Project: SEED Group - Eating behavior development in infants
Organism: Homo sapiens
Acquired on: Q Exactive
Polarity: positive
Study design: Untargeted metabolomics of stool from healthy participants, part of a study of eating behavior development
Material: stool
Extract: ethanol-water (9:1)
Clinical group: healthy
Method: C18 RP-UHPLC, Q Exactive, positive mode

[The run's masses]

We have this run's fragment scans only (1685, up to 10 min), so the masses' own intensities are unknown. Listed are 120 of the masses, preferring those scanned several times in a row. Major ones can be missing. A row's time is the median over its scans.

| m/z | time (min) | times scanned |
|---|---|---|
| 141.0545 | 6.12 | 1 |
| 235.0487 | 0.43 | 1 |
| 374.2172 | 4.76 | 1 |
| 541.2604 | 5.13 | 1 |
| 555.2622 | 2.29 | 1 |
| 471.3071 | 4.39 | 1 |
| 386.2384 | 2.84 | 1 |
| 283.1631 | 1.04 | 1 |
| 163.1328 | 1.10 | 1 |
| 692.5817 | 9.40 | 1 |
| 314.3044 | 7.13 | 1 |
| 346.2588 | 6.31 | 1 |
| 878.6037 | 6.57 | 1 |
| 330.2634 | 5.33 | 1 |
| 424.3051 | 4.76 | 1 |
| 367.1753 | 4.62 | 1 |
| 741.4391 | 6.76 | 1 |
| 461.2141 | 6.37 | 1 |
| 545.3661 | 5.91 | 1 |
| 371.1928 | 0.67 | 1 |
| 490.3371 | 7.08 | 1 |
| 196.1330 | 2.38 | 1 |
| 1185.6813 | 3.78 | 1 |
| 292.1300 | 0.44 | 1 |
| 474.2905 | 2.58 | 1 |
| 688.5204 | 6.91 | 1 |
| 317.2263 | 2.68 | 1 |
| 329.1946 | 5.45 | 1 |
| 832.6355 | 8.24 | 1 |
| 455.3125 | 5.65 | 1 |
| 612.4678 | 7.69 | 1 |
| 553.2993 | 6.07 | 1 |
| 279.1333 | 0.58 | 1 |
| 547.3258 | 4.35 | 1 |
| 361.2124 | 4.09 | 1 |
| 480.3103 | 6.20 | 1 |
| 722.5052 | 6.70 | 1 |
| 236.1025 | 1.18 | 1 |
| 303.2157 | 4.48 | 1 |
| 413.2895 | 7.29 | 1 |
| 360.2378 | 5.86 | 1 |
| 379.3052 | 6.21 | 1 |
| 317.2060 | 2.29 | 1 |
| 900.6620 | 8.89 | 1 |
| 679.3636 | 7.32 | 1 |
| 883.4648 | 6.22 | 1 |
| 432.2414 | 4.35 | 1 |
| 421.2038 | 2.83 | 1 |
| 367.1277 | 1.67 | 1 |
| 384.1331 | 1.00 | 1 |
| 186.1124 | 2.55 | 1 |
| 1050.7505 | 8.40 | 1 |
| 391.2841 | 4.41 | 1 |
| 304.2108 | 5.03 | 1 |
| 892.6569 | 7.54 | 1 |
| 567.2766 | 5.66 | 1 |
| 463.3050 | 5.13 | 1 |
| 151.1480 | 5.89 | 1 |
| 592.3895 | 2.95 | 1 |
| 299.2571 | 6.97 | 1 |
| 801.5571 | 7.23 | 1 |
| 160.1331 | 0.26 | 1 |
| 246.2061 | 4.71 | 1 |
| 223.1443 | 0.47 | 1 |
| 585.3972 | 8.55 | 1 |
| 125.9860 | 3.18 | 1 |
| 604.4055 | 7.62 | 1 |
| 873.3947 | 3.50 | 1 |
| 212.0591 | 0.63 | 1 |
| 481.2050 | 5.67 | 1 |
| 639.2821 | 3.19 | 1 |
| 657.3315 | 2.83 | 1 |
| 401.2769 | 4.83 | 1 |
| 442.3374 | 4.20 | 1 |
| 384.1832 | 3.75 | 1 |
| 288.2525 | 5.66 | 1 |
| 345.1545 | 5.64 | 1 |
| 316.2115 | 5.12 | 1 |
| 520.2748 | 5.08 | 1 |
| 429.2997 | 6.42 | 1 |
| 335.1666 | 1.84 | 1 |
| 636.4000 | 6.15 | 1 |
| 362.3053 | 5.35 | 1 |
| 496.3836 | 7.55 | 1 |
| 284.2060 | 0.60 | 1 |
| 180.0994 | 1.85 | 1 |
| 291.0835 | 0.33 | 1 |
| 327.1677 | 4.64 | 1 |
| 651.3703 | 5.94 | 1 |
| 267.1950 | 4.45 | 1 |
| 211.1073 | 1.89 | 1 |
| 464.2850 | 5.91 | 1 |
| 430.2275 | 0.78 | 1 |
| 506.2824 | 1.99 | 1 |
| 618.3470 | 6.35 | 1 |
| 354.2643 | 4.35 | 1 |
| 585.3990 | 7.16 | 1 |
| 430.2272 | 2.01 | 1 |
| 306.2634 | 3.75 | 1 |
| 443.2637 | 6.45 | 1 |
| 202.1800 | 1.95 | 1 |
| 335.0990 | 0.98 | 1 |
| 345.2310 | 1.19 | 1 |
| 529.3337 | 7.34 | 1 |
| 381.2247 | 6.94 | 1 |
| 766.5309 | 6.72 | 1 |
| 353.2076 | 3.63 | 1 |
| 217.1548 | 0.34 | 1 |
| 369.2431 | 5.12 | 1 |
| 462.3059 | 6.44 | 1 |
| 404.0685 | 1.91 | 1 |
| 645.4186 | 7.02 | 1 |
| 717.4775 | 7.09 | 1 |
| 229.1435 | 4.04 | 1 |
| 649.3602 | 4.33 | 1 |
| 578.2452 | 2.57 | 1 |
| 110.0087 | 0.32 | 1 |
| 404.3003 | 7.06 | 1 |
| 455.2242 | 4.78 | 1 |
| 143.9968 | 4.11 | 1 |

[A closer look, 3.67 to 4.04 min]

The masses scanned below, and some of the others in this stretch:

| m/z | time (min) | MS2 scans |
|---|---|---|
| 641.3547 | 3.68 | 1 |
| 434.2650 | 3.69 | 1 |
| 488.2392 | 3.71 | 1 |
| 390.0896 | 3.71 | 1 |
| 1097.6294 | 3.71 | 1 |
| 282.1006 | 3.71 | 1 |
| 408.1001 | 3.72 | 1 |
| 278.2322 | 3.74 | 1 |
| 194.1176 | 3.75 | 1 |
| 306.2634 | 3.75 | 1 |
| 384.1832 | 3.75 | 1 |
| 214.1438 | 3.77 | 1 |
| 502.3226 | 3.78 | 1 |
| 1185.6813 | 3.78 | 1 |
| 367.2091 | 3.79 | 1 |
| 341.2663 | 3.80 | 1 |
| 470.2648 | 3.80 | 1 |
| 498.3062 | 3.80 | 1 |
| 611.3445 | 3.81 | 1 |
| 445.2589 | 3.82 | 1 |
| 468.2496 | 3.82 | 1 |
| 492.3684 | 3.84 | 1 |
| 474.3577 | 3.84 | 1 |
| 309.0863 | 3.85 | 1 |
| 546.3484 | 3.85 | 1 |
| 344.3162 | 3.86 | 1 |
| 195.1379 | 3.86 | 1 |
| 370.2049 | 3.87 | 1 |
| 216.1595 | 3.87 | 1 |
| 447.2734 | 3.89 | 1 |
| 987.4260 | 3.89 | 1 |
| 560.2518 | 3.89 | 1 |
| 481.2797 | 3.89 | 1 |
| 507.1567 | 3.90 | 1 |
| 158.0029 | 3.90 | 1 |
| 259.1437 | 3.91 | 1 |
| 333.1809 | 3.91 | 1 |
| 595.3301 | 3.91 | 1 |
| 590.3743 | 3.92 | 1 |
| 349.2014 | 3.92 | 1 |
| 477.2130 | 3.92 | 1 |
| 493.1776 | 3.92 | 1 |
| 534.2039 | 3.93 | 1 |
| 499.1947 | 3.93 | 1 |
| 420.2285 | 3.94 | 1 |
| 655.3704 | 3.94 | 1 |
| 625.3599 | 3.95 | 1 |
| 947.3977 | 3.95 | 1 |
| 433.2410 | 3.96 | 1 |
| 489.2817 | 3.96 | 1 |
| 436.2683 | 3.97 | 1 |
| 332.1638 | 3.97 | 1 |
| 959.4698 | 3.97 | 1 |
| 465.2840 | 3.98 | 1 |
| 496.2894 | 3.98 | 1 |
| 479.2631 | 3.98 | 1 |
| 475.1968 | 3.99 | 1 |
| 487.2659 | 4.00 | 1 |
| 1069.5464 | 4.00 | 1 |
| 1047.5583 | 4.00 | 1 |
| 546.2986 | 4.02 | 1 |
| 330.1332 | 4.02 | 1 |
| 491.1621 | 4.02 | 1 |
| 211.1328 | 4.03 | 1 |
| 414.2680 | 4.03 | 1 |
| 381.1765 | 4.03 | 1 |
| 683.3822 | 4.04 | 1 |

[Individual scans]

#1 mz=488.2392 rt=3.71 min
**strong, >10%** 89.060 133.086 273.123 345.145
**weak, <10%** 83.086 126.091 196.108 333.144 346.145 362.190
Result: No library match. Ranked ion formulas (unconfirmed): C25H34N3O7+ 0.43. Fragments with one fitting formula: 126.091 C7H12NO+, 89.060 C4H9O2+, 83.086 C6H11+.

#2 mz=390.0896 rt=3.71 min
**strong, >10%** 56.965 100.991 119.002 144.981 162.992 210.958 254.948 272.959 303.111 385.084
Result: Reads as calcium adduct ion (CaC14H24NO7S+).

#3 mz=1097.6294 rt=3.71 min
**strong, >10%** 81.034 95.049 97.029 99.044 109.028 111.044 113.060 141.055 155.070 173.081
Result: [M+Na]+ of C48H98O25; best candidate, uncertain: OCCOCCOCCOCCOCCOCCOCCOCCOCCOCCOCCOCCOCCOCCOCCOCCOCCOCCOCCOCCOCCOCCOCCOCCO. Another ion of the same compound would help confirm this.
Annotated peaks: 81.034 C5H5O+ | 95.049 C6H7O+ | 97.029 C5H5O2+ | 99.044 C5H7O2+ | 109.028 C6H5O2+ | 111.044 C6H7O2+ | 113.060 C6H9O2+ | 141.055 C7H9O3+ | 155.070 C8H11O3+ | 173.081 C8H13O4+

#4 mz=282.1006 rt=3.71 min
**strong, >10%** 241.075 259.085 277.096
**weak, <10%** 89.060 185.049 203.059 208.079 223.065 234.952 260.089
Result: Reads as metal adduct ion.

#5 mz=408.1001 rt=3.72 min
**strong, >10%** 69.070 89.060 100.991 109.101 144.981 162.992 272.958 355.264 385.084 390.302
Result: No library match. No formula scored well. Fragments with one fitting formula: 109.101 C8H13+, 89.060 C4H9O2+, 69.070 C5H9+.

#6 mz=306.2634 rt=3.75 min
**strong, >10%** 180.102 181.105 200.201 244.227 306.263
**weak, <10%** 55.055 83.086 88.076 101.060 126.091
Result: Tentative composition C16H36NO4+.
Annotated peaks: 55.055 C4H7+ | 83.086 C6H11+ | 88.076 C4H10NO+ | 101.060 C5H9O2+ | 126.091 C7H12NO+ | 200.201 C12H26NO+ (loss of C4H10O3) | 244.227 C14H30NO2+ (loss of C2H6O2) | 306.263 precursor

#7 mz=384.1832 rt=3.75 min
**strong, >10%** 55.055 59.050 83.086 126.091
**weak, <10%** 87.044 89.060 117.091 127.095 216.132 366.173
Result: Tentative composition C19H30NO5S+. This scan alone may not settle the call.
Annotated peaks: 55.055 C4H7+ | 59.050 C3H7O+ | 83.086 C6H11+ | 87.044 C4H7O2+ | 117.091 C6H13O2+ | 126.091 C7H12NO+ | 366.173 C19H28NO4S+ (loss of H2O)
Chance of each structure for C19H29NO5S [M+H]+: CC12CCC3C(C(O)C=C4CC(OS(N)(=O)=O)CCC43C)C1CCC2=O: 0.10 | CC12CCC3C(CC=C4CC(OS(=O)(=O)ON)CCC43C)C1CCC2=O: 0.04 | none of these: 0.86

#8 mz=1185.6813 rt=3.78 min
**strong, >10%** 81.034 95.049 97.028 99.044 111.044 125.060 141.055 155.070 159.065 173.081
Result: [M+Na]+ of C52H106O27; best candidate, uncertain: OCCOCCOCCOCCOCCOCCOCCOCCOCCOCCOCCOCCOCCOCCOCCOCCOCCOCCOCCOCCOCCOCCOCCOCCOCCOCCO. Another ion of the same compound would help confirm this.
Annotated peaks: 81.034 C5H5O+ | 95.049 C6H7O+ | 97.028 C5H5O2+ | 99.044 C5H7O2+ | 111.044 C6H7O2+ | 125.060 C7H9O2+ | 141.055 C7H9O3+ | 155.070 C8H11O3+ | 159.065 C7H11O4+ | 173.081 C8H13O4+

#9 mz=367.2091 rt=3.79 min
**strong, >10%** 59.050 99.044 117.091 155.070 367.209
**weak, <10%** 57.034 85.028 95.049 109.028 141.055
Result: Ion C18H32NaO6+, likely [M+Na]+ of C18H32O6; structure open. This scan alone may not settle the call.
Annotated peaks: 57.034 C3H5O+ | 59.050 C3H7O+ | 85.028 C4H5O2+ | 95.049 C6H7O+ | 99.044 C5H7O2+ | 109.028 C6H5O2+ | 117.091 C6H13O2+ | 141.055 C7H9O3+ | 155.070 C8H11O3+ | 367.209 precursor

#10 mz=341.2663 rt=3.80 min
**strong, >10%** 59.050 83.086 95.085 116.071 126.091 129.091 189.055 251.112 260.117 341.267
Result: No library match. No formula scored well. Fragments with one fitting formula: 116.071 C5H10NO2+, 95.085 C7H11+, 83.086 C6H11+, 59.050 C3H7O+.

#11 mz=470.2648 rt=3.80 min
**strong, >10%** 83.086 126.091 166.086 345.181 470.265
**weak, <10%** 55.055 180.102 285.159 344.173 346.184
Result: Tentative composition C26H36N3O5+. May be an in-source fragment.
Annotated peaks: 55.055 C4H7+ | 83.086 C6H11+ | 126.091 C7H12NO+ | 166.086 C9H12NO2+ | 180.102 C10H14NO2+ | 285.159 C17H21N2O2+ (loss of C9H15NO3) | 345.181 C19H25N2O4+ (loss of C7H11NO) | 470.265 precursor

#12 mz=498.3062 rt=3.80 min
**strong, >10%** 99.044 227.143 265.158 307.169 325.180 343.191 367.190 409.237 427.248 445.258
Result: Ion C26H44NO8+, likely [M+NH4]+ of C26H40O8; structure open.
Annotated peaks: 99.044 C5H7O2+ | 227.143 C16H19O+ | 265.158 C19H21O+ | 367.190 C23H27O4+ | 409.237 C26H33O4+ | 427.248 C26H35O5+ | 445.258 C26H37O6+ (loss of 2 H2O + NH3)

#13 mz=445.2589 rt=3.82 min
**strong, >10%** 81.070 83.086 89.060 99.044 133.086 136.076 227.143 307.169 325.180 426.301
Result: Comes out with scan 12, and together they fit one molecule, C26H40O8, as [M+NH4]+ there and [M+H-2H2O]+ here. Without that clue: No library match. No formula scored well. Fragments with one fitting formula: 136.076 C8H10NO+, 133.086 C6H13O3+, 99.044 C5H7O2+, 89.060 C4H9O2+, 83.086 C6H11+, 81.070 C6H9+.

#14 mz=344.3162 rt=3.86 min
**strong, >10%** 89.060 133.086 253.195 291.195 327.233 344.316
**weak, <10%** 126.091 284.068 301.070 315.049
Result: Tentative composition C20H42NO3+.
Annotated peaks: 126.091 C7H12NO+ | 344.316 precursor

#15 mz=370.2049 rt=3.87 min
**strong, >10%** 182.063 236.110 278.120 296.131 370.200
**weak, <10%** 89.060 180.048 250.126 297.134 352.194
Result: Tentative composition C19H32NO4S+.
Annotated peaks: 180.048 C9H10NOS+ (loss of C10H22O3) | 182.063 C9H12NOS+ (loss of C10H20O3) | 236.110 C13H18NOS+ (loss of C6H14O3) | 250.126 C14H20NOS+ (loss of C5H12O3) | 296.131 C15H22NO3S+ (loss of C4H10O) | 352.194 C19H30NO3S+ (loss of H2O)

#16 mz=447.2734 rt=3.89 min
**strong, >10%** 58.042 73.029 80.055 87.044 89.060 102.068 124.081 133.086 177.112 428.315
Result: Tentative composition C24H40NaO6+. This scan alone may not settle the call.
Annotated peaks: 73.029 C3H5O2+ | 87.044 C4H7O2+

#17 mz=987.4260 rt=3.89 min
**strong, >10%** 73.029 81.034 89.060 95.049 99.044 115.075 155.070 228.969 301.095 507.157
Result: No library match. No formula scored well. Fragments with one fitting formula: 115.075 C6H11O2+, 99.044 C5H7O2+, 95.049 C6H7O+, 89.060 C4H9O2+, 81.034 C5H5O+, 73.029 C3H5O2+.

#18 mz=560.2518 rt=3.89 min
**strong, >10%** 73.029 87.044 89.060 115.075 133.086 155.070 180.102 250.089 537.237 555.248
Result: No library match. No formula scored well. Fragments with one fitting formula: 89.060 C4H9O2+, 87.044 C4H7O2+, 73.029 C3H5O2+.

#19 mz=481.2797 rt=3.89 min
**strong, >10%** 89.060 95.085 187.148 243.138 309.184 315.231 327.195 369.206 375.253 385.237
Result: Tentative composition C26H41O8+.
Annotated peaks: 89.060 C4H9O2+ | 95.085 C7H11+ | 187.148 C14H19+ | 243.138 C16H19O2+ | 315.231 C21H31O2+ (loss of C5H10O6) | 369.206 C23H29O4+ | 375.253 C23H35O4+ (loss of C3H6O4) | 385.237 C24H33O4+

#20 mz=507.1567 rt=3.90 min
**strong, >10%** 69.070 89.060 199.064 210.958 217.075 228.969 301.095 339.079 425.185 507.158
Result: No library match. No formula scored well. Fragments with one fitting formula: 89.060 C4H9O2+, 69.070 C5H9+.

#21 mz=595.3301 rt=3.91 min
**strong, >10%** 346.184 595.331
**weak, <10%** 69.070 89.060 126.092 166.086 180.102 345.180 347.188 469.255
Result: Ion formula C26H52NaO13+; adduct and structure open. Another ion of the same compound would help confirm this.

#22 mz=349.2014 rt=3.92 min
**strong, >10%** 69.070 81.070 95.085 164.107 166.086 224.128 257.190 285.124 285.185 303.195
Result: Ion C20H29O5+, likely [M+H]+ of C20H28O5; structure open. This scan alone may not settle the call.
Annotated peaks: 69.070 C5H9+ | 81.070 C6H9+ | 95.085 C7H11+ | 257.190 C18H25O+ (loss of C2H4O4) | 285.185 C19H25O2+ (loss of CH2O2 + H2O) | 303.195 C19H27O3+ (loss of CH2O2)

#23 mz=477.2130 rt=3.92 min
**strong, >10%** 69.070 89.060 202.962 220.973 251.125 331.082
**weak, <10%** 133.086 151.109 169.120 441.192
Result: Ion C20H38NaO9S+, likely [M+Na]+ of C20H38O9S; structure open.
Annotated peaks: 69.070 C5H9+ | 89.060 C4H9O2+ | 133.086 C6H13O3+ | 151.109 C8H16NaO+ | 169.120 C8H18NaO2+ | 202.962 C4H4NaO6S+ | 220.973 C4H6NaO7S+ | 251.125 C12H20NaO4+ | 331.082 C12H20NaO7S+ (loss of C8H18O2)

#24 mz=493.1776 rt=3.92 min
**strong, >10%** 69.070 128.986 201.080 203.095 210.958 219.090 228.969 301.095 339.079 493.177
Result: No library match. No formula scored well. Fragments with one fitting formula: 69.070 C5H9+.

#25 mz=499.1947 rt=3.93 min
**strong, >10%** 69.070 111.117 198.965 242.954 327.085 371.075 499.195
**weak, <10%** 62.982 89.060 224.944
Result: Appears at about the same time as scan 23, and the two masses fit one molecule, C20H38O9S, as [M+Na]+ there and [M+2Na-H]+ here. Without that clue: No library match. No formula scored well. Fragments with one fitting formula: 111.117 C8H15+, 89.060 C4H9O2+, 69.070 C5H9+.

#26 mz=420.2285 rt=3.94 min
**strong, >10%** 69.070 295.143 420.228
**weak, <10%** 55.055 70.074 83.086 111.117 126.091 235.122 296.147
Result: Tentative composition C25H30N3O3+.
Annotated peaks: 55.055 C4H7+ | 69.070 C5H9+ | 83.086 C6H11+ | 126.091 C7H12NO+ | 295.143 C18H19N2O2+ (loss of C7H11NO) | 420.228 precursor

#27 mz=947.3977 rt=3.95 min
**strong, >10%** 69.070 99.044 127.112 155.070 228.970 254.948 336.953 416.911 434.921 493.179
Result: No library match. No formula scored well. Fragments with one fitting formula: 155.070 C8H11O3+, 127.112 C8H15O+, 69.070 C5H9+.

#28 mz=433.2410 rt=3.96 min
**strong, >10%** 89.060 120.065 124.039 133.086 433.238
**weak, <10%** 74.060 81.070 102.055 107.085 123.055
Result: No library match. No formula scored well. Fragments with one fitting formula: 133.086 C6H13O3+, 120.065 C4H10NO3+, 107.085 C8H11+, 102.055 C4H8NO2+, 89.060 C4H9O2+, 81.070 C6H9+, 74.060 C3H8NO+.

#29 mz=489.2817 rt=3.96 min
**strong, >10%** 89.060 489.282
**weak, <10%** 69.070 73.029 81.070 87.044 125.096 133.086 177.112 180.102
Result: Tentative composition C26H42NaO7+.
Annotated peaks: 69.070 C5H9+ | 73.029 C3H5O2+ | 81.070 C6H9+ | 87.044 C4H7O2+ | 125.096 C8H13O+ | 489.282 precursor

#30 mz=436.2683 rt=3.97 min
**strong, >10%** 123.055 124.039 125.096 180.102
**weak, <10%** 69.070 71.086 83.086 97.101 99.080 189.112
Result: Tentative composition C24H38NO6+. This spectrum alone may not be enough to confirm it.
Annotated peaks: 69.070 C5H9+ | 71.086 C5H11+ | 97.101 C7H13+ | 99.080 C6H11O+ | 125.096 C8H13O+ | 180.102 C10H14NO2+ | 189.112 C9H17O4+

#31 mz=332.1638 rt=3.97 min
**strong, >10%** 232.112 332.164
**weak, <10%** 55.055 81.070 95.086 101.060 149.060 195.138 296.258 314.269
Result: Tentative composition C22H22NO2+. This scan alone may not settle the call.
Annotated peaks: 55.055 C4H7+ | 81.070 C6H9+ | 95.086 C7H11+ | 101.060 C5H9O2+ | 149.060 C9H9O2+ (loss of C13H13N) | 232.112 C17H14N+ (loss of C5H8O2) | 332.164 precursor
Chance of each structure for C22H22NO2 [M]+: 5-(3,5-diphenylpyridin-1-ium-1-yl)pentanoic acid, O=C(O)CCCC[n+]1cc(-c2ccccc2)cc(-c2ccccc2)c1: 0.31 | O=C(O)CCCC[n+]1ccc(C=Cc2cccc3ccccc23)cc1 (in silico): 0.04 | none of these: 0.65

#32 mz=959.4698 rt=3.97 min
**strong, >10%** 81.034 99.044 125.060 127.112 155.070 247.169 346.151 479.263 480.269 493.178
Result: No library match. No formula scored well. Fragments with one fitting formula: 155.070 C8H11O3+, 127.112 C8H15O+, 125.060 C7H9O2+, 81.034 C5H5O+.

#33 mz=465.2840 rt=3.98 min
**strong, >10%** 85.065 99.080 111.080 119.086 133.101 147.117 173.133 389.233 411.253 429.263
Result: Ion formula C26H41O7+; adduct and structure open.
Annotated peaks: 85.065 C5H9O+ | 99.080 C6H11O+ | 111.080 C7H11O+ | 119.086 C9H11+ | 133.101 C10H13+ | 147.117 C11H15+ | 173.133 C13H17+ | 389.233 C23H33O5+ (loss of C3H8O2) | 411.253 C26H35O4+ (loss of 3 H2O) | 429.263 C26H37O5+ (loss of 2 H2O)

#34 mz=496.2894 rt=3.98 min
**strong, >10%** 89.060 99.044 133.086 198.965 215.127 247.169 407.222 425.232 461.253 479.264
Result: Ion C26H42NO8+, likely [M+NH4]+ of C26H38O8; structure open.
Annotated peaks: 89.060 C4H9O2+ | 99.044 C5H7O2+ | 133.086 C6H13O3+ | 215.127 C11H19O4+ | 247.169 C16H23O2+ | 407.222 C26H31O4+ | 425.232 C26H33O5+ | 461.253 C26H37O7+ (loss of H2O + NH3) | 479.264 C26H39O8+ (loss of NH3)

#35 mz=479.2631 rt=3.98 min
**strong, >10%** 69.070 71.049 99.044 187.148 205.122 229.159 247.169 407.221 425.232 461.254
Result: Appears at about the same time as scan 34, and together they fit one molecule, C26H38O8, as [M+NH4]+ there and [M+H]+ here. So this ion is probably C26H39O8+.
Annotated peaks: 69.070 C5H9+ | 71.049 C4H7O+ | 99.044 C5H7O2+ | 187.148 C14H19+ | 205.122 C13H17O2+ | 229.159 C16H21O+ | 247.169 C16H23O2+ | 407.221 C26H31O4+ | 425.232 C26H33O5+ (loss of 3 H2O) | 461.254 C26H37O7+ (loss of H2O)

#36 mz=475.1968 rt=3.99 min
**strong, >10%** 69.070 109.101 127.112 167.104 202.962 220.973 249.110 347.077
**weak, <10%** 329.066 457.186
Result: Tentative composition C20H36NaO9S+.
Annotated peaks: 69.070 C5H9+ | 109.101 C8H13+ | 127.112 C8H15O+ | 167.104 C8H16NaO2+ | 202.962 C4H4NaO6S+ | 220.973 C4H6NaO7S+ | 249.110 C12H18NaO4+ | 329.066 C12H18NaO7S+ (loss of C8H18O2) | 347.077 C12H20NaO8S+ (loss of C8H16O) | 457.186 C20H34NaO8S+ (loss of H2O)

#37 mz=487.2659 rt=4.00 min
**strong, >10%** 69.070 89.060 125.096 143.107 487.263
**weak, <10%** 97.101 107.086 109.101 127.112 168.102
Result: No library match. Ranked ion formulas (unconfirmed): C23H39N2O9+ 0.16. Fragments with one fitting formula: 143.107 C8H15O2+, 127.112 C8H15O+, 109.101 C8H13+, 107.086 C8H11+, 97.101 C7H13+, 89.060 C4H9O2+, 69.070 C5H9+.

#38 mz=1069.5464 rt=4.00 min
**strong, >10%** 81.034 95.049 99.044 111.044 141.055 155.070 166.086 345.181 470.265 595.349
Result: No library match. No formula scored well. Fragments with one fitting formula: 155.070 C8H11O3+, 111.044 C6H7O2+, 99.044 C5H7O2+, 81.034 C5H5O+.

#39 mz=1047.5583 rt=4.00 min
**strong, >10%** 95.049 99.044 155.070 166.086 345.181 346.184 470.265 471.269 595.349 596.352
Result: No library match. No formula scored well. Fragments with one fitting formula: 155.070 C8H11O3+.

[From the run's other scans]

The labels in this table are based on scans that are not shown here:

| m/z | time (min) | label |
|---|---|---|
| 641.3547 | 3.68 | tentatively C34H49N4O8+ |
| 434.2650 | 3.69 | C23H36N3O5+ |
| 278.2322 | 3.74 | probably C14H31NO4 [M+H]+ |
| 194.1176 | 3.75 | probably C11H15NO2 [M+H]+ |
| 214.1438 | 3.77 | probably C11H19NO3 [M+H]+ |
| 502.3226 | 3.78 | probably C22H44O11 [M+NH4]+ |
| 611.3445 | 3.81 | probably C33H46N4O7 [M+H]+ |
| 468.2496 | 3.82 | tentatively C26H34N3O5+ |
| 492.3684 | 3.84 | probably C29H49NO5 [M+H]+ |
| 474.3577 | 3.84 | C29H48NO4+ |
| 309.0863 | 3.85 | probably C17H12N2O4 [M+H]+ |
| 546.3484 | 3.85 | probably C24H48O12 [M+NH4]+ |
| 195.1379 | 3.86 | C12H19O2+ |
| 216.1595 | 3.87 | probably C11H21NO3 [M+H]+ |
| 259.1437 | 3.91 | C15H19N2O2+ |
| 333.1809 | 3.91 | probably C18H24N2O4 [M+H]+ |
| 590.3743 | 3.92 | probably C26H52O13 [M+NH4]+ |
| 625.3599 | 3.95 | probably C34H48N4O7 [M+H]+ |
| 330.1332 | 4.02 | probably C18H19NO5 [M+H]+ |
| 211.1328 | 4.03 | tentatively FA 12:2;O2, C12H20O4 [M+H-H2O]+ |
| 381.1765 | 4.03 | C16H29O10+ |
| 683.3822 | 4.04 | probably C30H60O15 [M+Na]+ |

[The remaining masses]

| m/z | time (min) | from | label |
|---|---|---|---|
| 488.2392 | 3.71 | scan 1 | not assigned |
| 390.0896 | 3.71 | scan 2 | probably a calcium adduct ion |
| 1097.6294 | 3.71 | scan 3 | tentatively OCCOCCOCCOCCOCCOCCOCCOCCOCCOCCOCCOCCOCCOCCOCCOCCOCCOCCOCCOCCOCCOCCOCCOCCO, C48H98O25 [M+Na]+, usually a lab contaminant |
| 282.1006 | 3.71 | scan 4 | probably a metal adduct ion |
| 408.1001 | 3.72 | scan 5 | not assigned |
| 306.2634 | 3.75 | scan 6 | tentatively C16H36NO4+ |
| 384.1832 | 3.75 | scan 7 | tentatively C19H30NO5S+ |
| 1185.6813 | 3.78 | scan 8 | tentatively OCCOCCOCCOCCOCCOCCOCCOCCOCCOCCOCCOCCOCCOCCOCCOCCOCCOCCOCCOCCOCCOCCOCCOCCOCCOCCO, C52H106O27 [M+Na]+, usually a lab contaminant |
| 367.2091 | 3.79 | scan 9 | probably C18H32O6 [M+Na]+ |
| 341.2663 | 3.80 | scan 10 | not assigned |
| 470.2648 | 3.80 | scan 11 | tentatively C26H36N3O5+ |
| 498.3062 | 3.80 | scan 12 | probably C26H40O8 [M+NH4]+ |
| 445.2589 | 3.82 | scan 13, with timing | probably [M+H-2H2O]+ of the molecule that gives 498.3062 (C26H40O8) |
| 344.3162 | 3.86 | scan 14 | tentatively C20H42NO3+ |
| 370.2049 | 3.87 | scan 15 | tentatively C19H32NO4S+ |
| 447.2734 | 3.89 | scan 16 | tentatively C24H40NaO6+ |
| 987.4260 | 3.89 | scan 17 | not assigned |
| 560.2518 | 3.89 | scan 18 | not assigned |
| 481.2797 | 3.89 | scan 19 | tentatively C26H41O8+ |
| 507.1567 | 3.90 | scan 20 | not assigned |
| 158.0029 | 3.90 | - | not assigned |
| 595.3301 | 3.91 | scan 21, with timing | probably [M+Na]+ of the molecule that gives 590.3743 (C26H52O13) |
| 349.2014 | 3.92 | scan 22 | probably C20H28O5 [M+H]+ |
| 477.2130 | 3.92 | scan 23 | probably C20H38O9S [M+Na]+ |
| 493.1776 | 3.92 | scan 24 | not assigned |
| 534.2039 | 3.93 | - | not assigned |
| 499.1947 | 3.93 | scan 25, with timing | probably [M+2Na-H]+ of the molecule that gives 477.2130 (C20H38O9S) |
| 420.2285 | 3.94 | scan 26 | tentatively C25H30N3O3+ |
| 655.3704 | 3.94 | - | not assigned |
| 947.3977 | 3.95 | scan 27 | not assigned |
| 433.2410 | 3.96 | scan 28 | not assigned |
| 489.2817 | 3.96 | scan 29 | tentatively C26H42NaO7+ |
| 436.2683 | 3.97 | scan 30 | tentatively C24H38NO6+ |
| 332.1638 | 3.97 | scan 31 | tentatively C22H22NO2+ |
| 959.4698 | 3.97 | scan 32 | not assigned |
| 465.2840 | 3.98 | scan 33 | C26H41O7+ |
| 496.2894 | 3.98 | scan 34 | probably C26H38O8 [M+NH4]+ |
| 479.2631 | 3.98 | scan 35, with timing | probably [M+H]+ of the molecule that gives 496.2894 (C26H38O8) |
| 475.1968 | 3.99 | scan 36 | tentatively C20H36NaO9S+ |
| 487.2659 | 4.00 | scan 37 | not assigned |
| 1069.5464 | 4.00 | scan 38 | not assigned |
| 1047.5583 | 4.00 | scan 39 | not assigned |
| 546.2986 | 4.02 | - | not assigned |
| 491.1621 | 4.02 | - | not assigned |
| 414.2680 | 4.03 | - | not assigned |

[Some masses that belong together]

- At 3.80 min, 2 masses probably come from one molecule, C26H40O8: 498.3062 [M+NH4]+ and 445.2589 [M+H-2H2O]+.
- At 3.92 min, 2 masses probably come from one molecule, C26H52O13: 590.3743 [M+NH4]+ and 595.3301 [M+Na]+.
- At 3.92 min, 2 masses probably come from one molecule, C20H38O9S: 477.2130 [M+Na]+ and 499.1947 [M+2Na-H]+.
- At 3.98 min, 2 masses probably come from one molecule, C26H38O8: 496.2894 [M+NH4]+ and 479.2631 [M+H]+.